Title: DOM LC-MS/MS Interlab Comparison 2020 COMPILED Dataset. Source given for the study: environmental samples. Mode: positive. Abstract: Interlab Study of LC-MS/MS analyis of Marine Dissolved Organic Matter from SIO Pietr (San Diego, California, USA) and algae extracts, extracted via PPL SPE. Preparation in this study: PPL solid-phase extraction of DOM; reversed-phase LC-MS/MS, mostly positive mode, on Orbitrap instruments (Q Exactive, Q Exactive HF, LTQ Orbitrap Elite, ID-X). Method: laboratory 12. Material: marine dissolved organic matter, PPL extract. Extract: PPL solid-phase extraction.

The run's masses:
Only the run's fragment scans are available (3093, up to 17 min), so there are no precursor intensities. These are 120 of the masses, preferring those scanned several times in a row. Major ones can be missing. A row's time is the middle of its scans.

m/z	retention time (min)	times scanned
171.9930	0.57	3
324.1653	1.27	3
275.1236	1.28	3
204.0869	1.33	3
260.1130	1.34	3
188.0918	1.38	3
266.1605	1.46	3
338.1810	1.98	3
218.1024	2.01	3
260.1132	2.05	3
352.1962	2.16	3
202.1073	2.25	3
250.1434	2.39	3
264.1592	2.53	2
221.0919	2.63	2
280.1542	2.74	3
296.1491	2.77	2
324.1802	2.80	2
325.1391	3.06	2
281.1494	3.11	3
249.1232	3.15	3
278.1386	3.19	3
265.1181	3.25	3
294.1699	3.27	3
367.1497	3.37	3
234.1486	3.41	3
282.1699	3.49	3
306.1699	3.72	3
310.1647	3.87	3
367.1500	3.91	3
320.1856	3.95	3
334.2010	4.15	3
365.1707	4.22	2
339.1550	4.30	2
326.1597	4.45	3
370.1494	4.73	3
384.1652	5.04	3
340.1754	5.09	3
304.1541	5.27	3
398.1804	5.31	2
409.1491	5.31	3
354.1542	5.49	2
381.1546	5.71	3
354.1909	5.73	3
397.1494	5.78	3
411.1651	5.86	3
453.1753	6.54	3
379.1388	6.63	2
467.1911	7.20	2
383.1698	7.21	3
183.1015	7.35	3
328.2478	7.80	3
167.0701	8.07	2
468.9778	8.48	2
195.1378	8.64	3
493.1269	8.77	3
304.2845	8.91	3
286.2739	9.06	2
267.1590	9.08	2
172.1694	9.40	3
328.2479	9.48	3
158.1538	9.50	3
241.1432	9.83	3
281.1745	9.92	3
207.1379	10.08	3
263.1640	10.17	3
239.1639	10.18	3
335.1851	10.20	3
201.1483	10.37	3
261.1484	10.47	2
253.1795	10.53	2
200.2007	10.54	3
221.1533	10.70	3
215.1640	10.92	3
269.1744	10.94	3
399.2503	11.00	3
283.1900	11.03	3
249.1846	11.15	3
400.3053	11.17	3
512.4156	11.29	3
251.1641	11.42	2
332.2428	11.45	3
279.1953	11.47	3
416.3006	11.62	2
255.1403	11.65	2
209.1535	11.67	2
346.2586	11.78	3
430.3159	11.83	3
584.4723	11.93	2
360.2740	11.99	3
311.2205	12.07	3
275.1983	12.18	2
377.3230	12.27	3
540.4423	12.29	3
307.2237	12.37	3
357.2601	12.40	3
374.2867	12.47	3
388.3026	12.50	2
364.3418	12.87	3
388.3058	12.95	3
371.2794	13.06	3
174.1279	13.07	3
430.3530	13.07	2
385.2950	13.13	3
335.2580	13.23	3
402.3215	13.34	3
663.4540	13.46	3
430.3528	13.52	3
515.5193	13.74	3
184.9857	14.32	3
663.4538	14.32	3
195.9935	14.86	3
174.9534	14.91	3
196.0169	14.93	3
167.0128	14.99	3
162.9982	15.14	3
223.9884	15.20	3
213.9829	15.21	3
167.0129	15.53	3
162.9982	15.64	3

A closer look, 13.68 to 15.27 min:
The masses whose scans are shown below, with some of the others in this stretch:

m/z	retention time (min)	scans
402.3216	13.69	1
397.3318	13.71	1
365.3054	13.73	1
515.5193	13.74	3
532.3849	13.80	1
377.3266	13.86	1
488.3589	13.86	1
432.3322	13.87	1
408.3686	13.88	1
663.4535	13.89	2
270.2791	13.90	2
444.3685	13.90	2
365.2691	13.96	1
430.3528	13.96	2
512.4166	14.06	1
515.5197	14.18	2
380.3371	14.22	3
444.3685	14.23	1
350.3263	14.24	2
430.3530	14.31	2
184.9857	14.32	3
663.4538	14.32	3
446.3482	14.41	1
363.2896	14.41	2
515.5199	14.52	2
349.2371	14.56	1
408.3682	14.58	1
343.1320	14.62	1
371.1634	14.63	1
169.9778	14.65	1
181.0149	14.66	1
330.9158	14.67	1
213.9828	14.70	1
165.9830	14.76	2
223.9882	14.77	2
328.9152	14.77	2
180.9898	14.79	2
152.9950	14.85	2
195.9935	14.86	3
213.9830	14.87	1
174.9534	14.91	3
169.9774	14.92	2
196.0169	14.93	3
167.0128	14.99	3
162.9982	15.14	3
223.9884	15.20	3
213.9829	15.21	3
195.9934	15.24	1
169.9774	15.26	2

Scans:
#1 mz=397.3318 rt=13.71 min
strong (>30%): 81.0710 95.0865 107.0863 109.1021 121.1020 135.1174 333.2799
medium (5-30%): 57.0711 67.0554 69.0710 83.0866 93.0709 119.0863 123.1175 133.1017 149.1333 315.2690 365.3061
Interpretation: Likely formula C24H44O4 ([M+H]+, ion C24H45O4+). Estimated probability 0.88. Likely class: Fatty Acyls.
Structure candidates for C24H44O4 [M+H]+, most likely first:
  dimethyl (E)-docos-11-enedioate, COC(=O)CCCCCCCCCC=CCCCCCCCCCC(=O)OC: 0.44
  none of these: 0.56
Peak assignments:
  57.0711 C4H9+
  67.0554 C5H7+
  69.0710 C5H9+
  81.0710 C6H9+
  83.0866 C6H11+
  93.0709 C7H9+
  95.0865 C7H11+
  107.0863 C8H11+
  109.1021 C8H13+
  119.0863 C9H11+
  123.1175 C9H15+
  135.1174 C10H15+
  149.1333 C11H17+
  315.2690 C22H35O+
  333.2799 C22H37O2+
  365.3061 C23H41O3+ (CH4O lost)

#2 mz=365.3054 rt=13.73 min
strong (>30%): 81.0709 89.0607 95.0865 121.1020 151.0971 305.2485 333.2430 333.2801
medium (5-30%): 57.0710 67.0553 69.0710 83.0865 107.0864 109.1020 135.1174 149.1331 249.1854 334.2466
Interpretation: Composition C23H41O3+; not identified further. Estimated probability 0.99.
Peak assignments:
  57.0710 C4H9+
  67.0553 C5H7+
  69.0710 C5H9+
  81.0709 C6H9+
  83.0865 C6H11+
  95.0865 C7H11+
  107.0864 C8H11+
  109.1020 C8H13+
  135.1174 C10H15+
  149.1331 C11H17+
  249.1854 C16H25O2+
  305.2485 C20H33O2+ (C3H8O lost)
  333.2801 C22H37O2+ (CH4O lost)

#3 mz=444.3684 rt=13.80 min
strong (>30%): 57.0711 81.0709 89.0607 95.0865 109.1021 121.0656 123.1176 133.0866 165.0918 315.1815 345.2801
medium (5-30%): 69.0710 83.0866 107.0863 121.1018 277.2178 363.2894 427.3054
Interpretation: Likely formula C25H46O5 ([M+NH4]+, ion C25H50NO5+). Estimated probability 0.86.
Peak assignments:
  57.0711 C4H9+
  69.0710 C5H9+
  81.0709 C6H9+
  83.0866 C6H11+
  95.0865 C7H11+
  107.0863 C8H11+
  109.1021 C8H13+
  121.0656 C8H9O+
  123.1176 C9H15+
  165.0918 C10H13O2+
  345.2801 C23H37O2+

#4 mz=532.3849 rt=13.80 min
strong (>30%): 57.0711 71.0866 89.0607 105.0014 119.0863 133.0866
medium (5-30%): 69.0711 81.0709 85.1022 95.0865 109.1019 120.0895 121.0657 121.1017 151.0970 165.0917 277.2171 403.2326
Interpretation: By mass alone: 121.0657 C8H9O+, 119.0863 C9H11+, 109.1019 C8H13+, 95.0865 C7H11+, 89.0607 C4H9O2+, 85.1022 C6H13+, 81.0709 C6H9+. Possible markers: 89.0607 (polyethylene glycol unit). Formula: undetermined. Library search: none.

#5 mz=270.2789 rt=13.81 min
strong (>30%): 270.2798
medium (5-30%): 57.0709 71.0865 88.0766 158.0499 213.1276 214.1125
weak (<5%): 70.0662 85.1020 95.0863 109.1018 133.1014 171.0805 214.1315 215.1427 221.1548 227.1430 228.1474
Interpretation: Composition C17H36NO+; not identified further. This scan alone may not settle the call.

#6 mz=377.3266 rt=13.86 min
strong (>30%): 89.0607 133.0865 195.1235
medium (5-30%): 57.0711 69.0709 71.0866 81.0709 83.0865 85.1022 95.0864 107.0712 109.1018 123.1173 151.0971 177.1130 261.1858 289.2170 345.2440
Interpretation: [M+H]+ of C21H44O5; a weak lead is 2-[2-[2-(2-tridecoxyethoxy)ethoxy]ethoxy]ethanol, CCCCCCCCCCCCCOCCOCCOCCOCCO or something close to it. Estimated probability 0.50. Likely class: Organooxygen compounds.
Structure candidates for C21H44O5 [M+H]+, most likely first:
  2-[2-[2-(2-tridecoxyethoxy)ethoxy]ethoxy]ethanol, CCCCCCCCCCCCCOCCOCCOCCOCCO: 0.35
  none of these: 0.65
Peak assignments:
  57.0711 C4H9+
  69.0709 C5H9+
  71.0866 C5H11+
  81.0709 C6H9+
  83.0865 C6H11+
  85.1022 C6H13+
  95.0864 C7H11+
  107.0712 C4H11O3+
  109.1018 C8H13+
  123.1173 C9H15+
  151.0971 C6H15O4+
  195.1235 C8H19O5+

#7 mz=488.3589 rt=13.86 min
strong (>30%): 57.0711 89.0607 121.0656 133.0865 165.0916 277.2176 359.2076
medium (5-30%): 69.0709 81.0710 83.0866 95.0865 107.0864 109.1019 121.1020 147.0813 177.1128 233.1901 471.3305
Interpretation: [M+NH4]+ of C26H46O7; a weak lead is CC(C)(C)CC(C)(C)c1ccc(OCCOCCOCCOCCOCCOCCO)cc1 or something close to it. Estimated probability 0.52.
Structure candidates for C26H46O7 [M+NH4]+, most likely first:
  CC(C)(C)CC(C)(C)c1ccc(OCCOCCOCCOCCOCCOCCO)cc1: 0.41
  none of these: 0.59
Peak assignments:
  57.0711 C4H9+
  69.0709 C5H9+
  81.0710 C6H9+
  83.0866 C6H11+
  95.0865 C7H11+
  107.0864 C8H11+
  109.1019 C8H13+
  121.0656 C8H9O+
  147.0813 C10H11O+
  165.0916 C10H13O2+
  233.1901 C16H25O+
  359.2076 C18H31O7+

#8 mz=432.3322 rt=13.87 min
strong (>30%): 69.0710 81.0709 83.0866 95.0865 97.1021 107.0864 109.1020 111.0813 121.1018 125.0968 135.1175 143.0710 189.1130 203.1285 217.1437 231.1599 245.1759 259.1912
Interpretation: Likely formula C23H42O6 ([M+NH4]+, ion C23H46NO6+). Estimated probability 0.87.
Peak assignments:
  69.0710 C5H9+
  81.0709 C6H9+
  83.0866 C6H11+
  95.0865 C7H11+
  97.1021 C7H13+
  107.0864 C8H11+
  109.1020 C8H13+
  111.0813 C7H11O+
  125.0968 C8H13O+
  135.1175 C10H15+
  143.0710 C7H11O3+
  189.1130 C9H17O4+
  203.1285 C10H19O4+
  217.1437 C11H21O4+
  231.1599 C12H23O4+
  245.1759 C13H25O4+
  259.1912 C14H27O4+

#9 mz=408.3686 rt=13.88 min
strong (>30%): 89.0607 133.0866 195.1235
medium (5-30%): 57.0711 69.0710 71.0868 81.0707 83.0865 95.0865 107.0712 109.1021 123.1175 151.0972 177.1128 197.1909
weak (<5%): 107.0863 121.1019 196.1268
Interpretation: Likely formula C22H46O5 ([M+NH4]+, ion C22H50NO5+). Estimated probability 0.84. Likely class: Organooxygen compounds.
Structure candidates for C22H46O5 [M+NH4]+, most likely first:
  2-[2-[2-(2-tetradecoxyethoxy)ethoxy]ethoxy]ethanol, CCCCCCCCCCCCCCOCCOCCOCCOCCO: 0.12
  CCCCCCCCCCCCC(C)OCCOCCOCCOCCO (in silico): 0.03
  none of these: 0.85
Peak assignments:
  57.0711 C4H9+
  69.0710 C5H9+
  71.0868 C5H11+
  81.0707 C6H9+
  83.0865 C6H11+
  95.0865 C7H11+
  107.0712 C4H11O3+
  107.0863 C8H11+
  109.1021 C8H13+
  123.1175 C9H15+
  151.0972 C6H15O4+
  195.1235 C8H19O5+
  197.1909 C13H25O+

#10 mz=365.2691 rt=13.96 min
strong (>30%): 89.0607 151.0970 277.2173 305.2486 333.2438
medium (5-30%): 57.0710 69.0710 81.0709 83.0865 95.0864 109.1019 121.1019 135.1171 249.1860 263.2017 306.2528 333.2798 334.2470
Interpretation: Composition C22H37O4+; not identified further. Estimated probability 1.00.
Peak assignments:
  57.0710 C4H9+
  69.0710 C5H9+
  81.0709 C6H9+
  83.0865 C6H11+
  95.0864 C7H11+
  109.1019 C8H13+
  135.1171 C10H15+
  151.0970 C6H15O4+
  249.1860 C16H25O2+
  263.2017 C17H27O2+
  277.2173 C18H29O2+ (C4H8O2 lost)
  305.2486 C20H33O2+ (C2H4O2 lost)
  333.2438 C21H33O3+ (CH4O lost)

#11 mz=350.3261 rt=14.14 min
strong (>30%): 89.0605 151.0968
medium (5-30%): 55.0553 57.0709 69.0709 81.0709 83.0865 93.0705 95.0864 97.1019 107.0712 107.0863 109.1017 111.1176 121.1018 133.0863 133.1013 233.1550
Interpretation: [M+NH4]+ of C19H40O4; a weak lead is 2-[2-(2-tridecoxyethoxy)ethoxy]ethanol, CCCCCCCCCCCCCOCCOCCOCCO or something close to it. Estimated probability 0.51.
Structure candidates for C19H40O4 [M+NH4]+, most likely first:
  2-[2-(2-tridecoxyethoxy)ethoxy]ethanol, CCCCCCCCCCCCCOCCOCCOCCO: 0.27
  2-[2-(2-tridecan-2-yloxyethoxy)ethoxy]ethanol, CCCCCCCCCCCC(C)OCCOCCOCCO: 0.05
  2-[2-[2-(11-methyldodecoxy)ethoxy]ethoxy]ethanol, CC(C)CCCCCCCCCCOCCOCCOCCO: 0.04
  none of these: 0.64
Peak assignments:
  55.0553 C4H7+
  57.0709 C4H9+
  69.0709 C5H9+
  81.0709 C6H9+
  83.0865 C6H11+
  93.0705 C7H9+
  95.0864 C7H11+
  97.1019 C7H13+
  107.0712 C4H11O3+
  107.0863 C8H11+
  109.1017 C8H13+
  111.1176 C8H15+
  151.0968 C6H15O4+

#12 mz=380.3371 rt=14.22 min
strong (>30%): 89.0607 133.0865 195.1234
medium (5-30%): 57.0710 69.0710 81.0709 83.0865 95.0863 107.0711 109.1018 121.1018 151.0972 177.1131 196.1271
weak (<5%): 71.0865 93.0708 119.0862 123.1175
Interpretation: Likely 3,6,9,12-Tetraoxatetracosan-1-ol, CCCCCCCCCCCCOCCOCCOCCOCCO or a close isomer (C20H42O5, [M+NH4]+). Estimated probability 0.81. Likely class: Organooxygen compounds.
Structure candidates for C20H42O5 [M+NH4]+, most likely first:
  3,6,9,12-Tetraoxatetracosan-1-ol, CCCCCCCCCCCCOCCOCCOCCOCCO: 0.33
  2-[2-[2-(2-dodecan-2-yloxyethoxy)ethoxy]ethoxy]ethanol, CCCCCCCCCCC(C)OCCOCCOCCOCCO: 0.09
  2-[2-[2-(2-dodecan-3-yloxyethoxy)ethoxy]ethoxy]ethanol, CCCCCCCCCC(CC)OCCOCCOCCOCCO: 0.06
  none of these: 0.52
Peak assignments:
  57.0710 C4H9+
  69.0710 C5H9+
  71.0865 C5H11+
  81.0709 C6H9+
  83.0865 C6H11+
  93.0708 C7H9+
  95.0863 C7H11+
  107.0711 C4H11O3+
  109.1018 C8H13+
  119.0862 C9H11+
  123.1175 C9H15+
  151.0972 C6H15O4+
  195.1234 C8H19O5+

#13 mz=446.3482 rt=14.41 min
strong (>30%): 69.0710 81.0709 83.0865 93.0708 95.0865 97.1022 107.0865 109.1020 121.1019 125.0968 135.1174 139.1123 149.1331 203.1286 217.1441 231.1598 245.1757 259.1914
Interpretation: Likely formula C24H44O6 ([M+NH4]+, ion C24H48NO6+). Estimated probability 0.86. Likely class: Fatty Acyls.
Peak assignments:
  69.0710 C5H9+
  81.0709 C6H9+
  83.0865 C6H11+
  93.0708 C7H9+
  95.0865 C7H11+
  97.1022 C7H13+
  107.0865 C8H11+
  109.1020 C8H13+
  125.0968 C8H13O+
  135.1174 C10H15+
  139.1123 C9H15O+
  149.1331 C11H17+
  203.1286 C10H19O4+
  217.1441 C11H21O4+
  231.1598 C12H23O4+
  245.1757 C13H25O4+
  259.1914 C14H27O4+

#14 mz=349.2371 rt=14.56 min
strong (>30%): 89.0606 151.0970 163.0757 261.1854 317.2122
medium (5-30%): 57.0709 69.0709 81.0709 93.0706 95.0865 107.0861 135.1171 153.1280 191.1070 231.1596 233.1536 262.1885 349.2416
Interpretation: Likely formula C21H32O4 ([M+H]+, ion C21H33O4+). Estimated probability 0.85.
Peak assignments:
  57.0709 C4H9+
  69.0709 C5H9+
  81.0709 C6H9+
  93.0706 C7H9+
  95.0865 C7H11+
  107.0861 C8H11+
  135.1171 C10H15+
  151.0970 C6H15O4+
  153.1280 C10H17O+
  163.0757 C10H11O2+
  191.1070 C12H15O2+
  231.1596 C12H23O4+
  261.1854 C17H25O2+ (C4H8O2 lost)
  317.2122 C20H29O3+ (CH4O lost)
  349.2416 C21H33O4+ (precursor)

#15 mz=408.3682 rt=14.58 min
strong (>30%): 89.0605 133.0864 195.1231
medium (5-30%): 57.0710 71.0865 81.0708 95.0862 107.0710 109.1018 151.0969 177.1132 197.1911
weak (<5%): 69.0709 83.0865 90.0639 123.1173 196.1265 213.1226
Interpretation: [M+NH4]+ of C22H46O5; a weak lead is 2-[2-[2-(2-tetradecoxyethoxy)ethoxy]ethoxy]ethanol, CCCCCCCCCCCCCCOCCOCCOCCOCCO or something close to it. Estimated probability 0.61. Likely class: Organooxygen compounds.
Peak assignments:
  57.0710 C4H9+
  69.0709 C5H9+
  71.0865 C5H11+
  81.0708 C6H9+
  83.0865 C6H11+
  95.0862 C7H11+
  107.0710 C4H11O3+
  109.1018 C8H13+
  151.0969 C6H15O4+
  195.1231 C8H19O5+
  197.1911 C13H25O+

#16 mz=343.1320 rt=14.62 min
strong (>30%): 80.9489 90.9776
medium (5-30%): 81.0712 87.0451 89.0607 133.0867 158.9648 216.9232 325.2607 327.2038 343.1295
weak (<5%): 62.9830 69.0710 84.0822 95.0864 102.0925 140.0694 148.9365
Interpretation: By mass alone: 89.0607 C4H9O2+, 87.0451 C4H7O2+. Formula: undetermined. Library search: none.

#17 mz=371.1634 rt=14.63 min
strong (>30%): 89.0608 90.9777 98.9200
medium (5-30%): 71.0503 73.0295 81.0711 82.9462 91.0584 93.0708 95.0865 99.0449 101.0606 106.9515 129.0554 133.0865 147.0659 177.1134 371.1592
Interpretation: By mass alone: 147.0659 C6H11O4+, 129.0554 C6H9O3+, 101.0606 C5H9O2+, 99.0449 C5H7O2+, 95.0865 C7H11+, 93.0708 C7H9+, 89.0608 C4H9O2+. Possible markers: 89.0608 (polyethylene glycol unit). Formula: undetermined. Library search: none.

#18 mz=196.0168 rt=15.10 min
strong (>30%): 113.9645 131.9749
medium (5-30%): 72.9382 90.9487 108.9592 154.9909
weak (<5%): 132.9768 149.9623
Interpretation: Reads as inorganic or metal-containing ion. Estimated probability 0.80.

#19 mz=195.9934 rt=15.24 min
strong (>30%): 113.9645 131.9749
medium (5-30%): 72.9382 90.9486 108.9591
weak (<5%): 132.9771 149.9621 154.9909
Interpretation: Reads as inorganic or metal-containing ion. Estimated probability 0.80.

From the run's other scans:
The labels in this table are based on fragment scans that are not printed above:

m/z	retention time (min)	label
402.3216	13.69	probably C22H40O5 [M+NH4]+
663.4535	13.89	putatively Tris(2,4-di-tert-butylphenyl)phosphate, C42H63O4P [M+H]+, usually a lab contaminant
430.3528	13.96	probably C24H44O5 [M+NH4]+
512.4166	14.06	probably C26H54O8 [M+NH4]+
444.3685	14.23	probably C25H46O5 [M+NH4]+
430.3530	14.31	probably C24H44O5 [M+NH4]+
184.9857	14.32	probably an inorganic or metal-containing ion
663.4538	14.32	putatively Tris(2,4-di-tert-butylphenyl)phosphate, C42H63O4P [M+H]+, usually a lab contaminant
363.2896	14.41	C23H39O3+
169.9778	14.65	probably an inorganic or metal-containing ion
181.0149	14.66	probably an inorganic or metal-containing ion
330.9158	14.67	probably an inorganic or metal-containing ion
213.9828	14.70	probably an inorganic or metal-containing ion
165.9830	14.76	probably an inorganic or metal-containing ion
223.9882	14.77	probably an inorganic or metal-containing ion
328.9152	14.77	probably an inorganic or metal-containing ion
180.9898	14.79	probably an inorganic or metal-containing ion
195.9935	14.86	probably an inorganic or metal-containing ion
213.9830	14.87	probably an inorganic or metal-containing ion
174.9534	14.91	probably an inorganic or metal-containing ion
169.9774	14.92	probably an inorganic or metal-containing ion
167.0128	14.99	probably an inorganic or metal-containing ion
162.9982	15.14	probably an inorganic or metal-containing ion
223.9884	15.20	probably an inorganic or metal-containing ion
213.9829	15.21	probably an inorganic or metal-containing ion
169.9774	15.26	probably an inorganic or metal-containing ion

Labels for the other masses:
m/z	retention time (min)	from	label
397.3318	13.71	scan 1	probably C24H44O4 [M+H]+
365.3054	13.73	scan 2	C23H41O3+
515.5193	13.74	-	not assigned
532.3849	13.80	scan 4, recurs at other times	not assigned (perhaps background, or a peak's tail)
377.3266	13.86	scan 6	tentatively 2-[2-[2-(2-tridecoxyethoxy)ethoxy]ethoxy]ethanol or an isomer, C21H44O5 [M+H]+, usually a lab contaminant
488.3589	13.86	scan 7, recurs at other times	tentatively CC(C)(C)CC(C)(C)c1ccc(OCCOCCOCCOCCOCCOCCO)cc1 or an isomer, C26H46O7 [M+NH4]+, usually a lab contaminant (perhaps background, or a peak's tail)
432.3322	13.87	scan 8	probably C23H42O6 [M+NH4]+
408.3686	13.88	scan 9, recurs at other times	probably C22H46O5 [M+NH4]+ (perhaps background, or a peak's tail)
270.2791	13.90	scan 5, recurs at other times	probably C17H36NO+ (perhaps background, or a peak's tail)
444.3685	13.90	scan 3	probably C25H46O5 [M+NH4]+
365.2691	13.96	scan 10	C22H37O4+
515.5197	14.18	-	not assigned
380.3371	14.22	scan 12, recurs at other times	likely 3,6,9,12-Tetraoxatetracosan-1-ol or an isomer, C20H42O5 [M+NH4]+, usually a lab contaminant (perhaps background, or a peak's tail)
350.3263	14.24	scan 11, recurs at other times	tentatively 2-[2-(2-tridecoxyethoxy)ethoxy]ethanol or an isomer, C19H40O4 [M+NH4]+, usually a lab contaminant (perhaps background, or a peak's tail)
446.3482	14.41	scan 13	probably C24H44O6 [M+NH4]+
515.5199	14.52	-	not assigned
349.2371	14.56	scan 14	probably C21H32O4 [M+H]+
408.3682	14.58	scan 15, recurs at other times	tentatively 2-[2-[2-(2-tetradecoxyethoxy)ethoxy]ethoxy]ethanol or an isomer, C22H46O5 [M+NH4]+, usually a lab contaminant (perhaps background, or a peak's tail)
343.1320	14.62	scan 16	not assigned
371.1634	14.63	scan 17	not assigned
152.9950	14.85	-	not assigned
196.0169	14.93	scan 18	probably an inorganic or metal-containing ion
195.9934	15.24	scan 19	probably an inorganic or metal-containing ion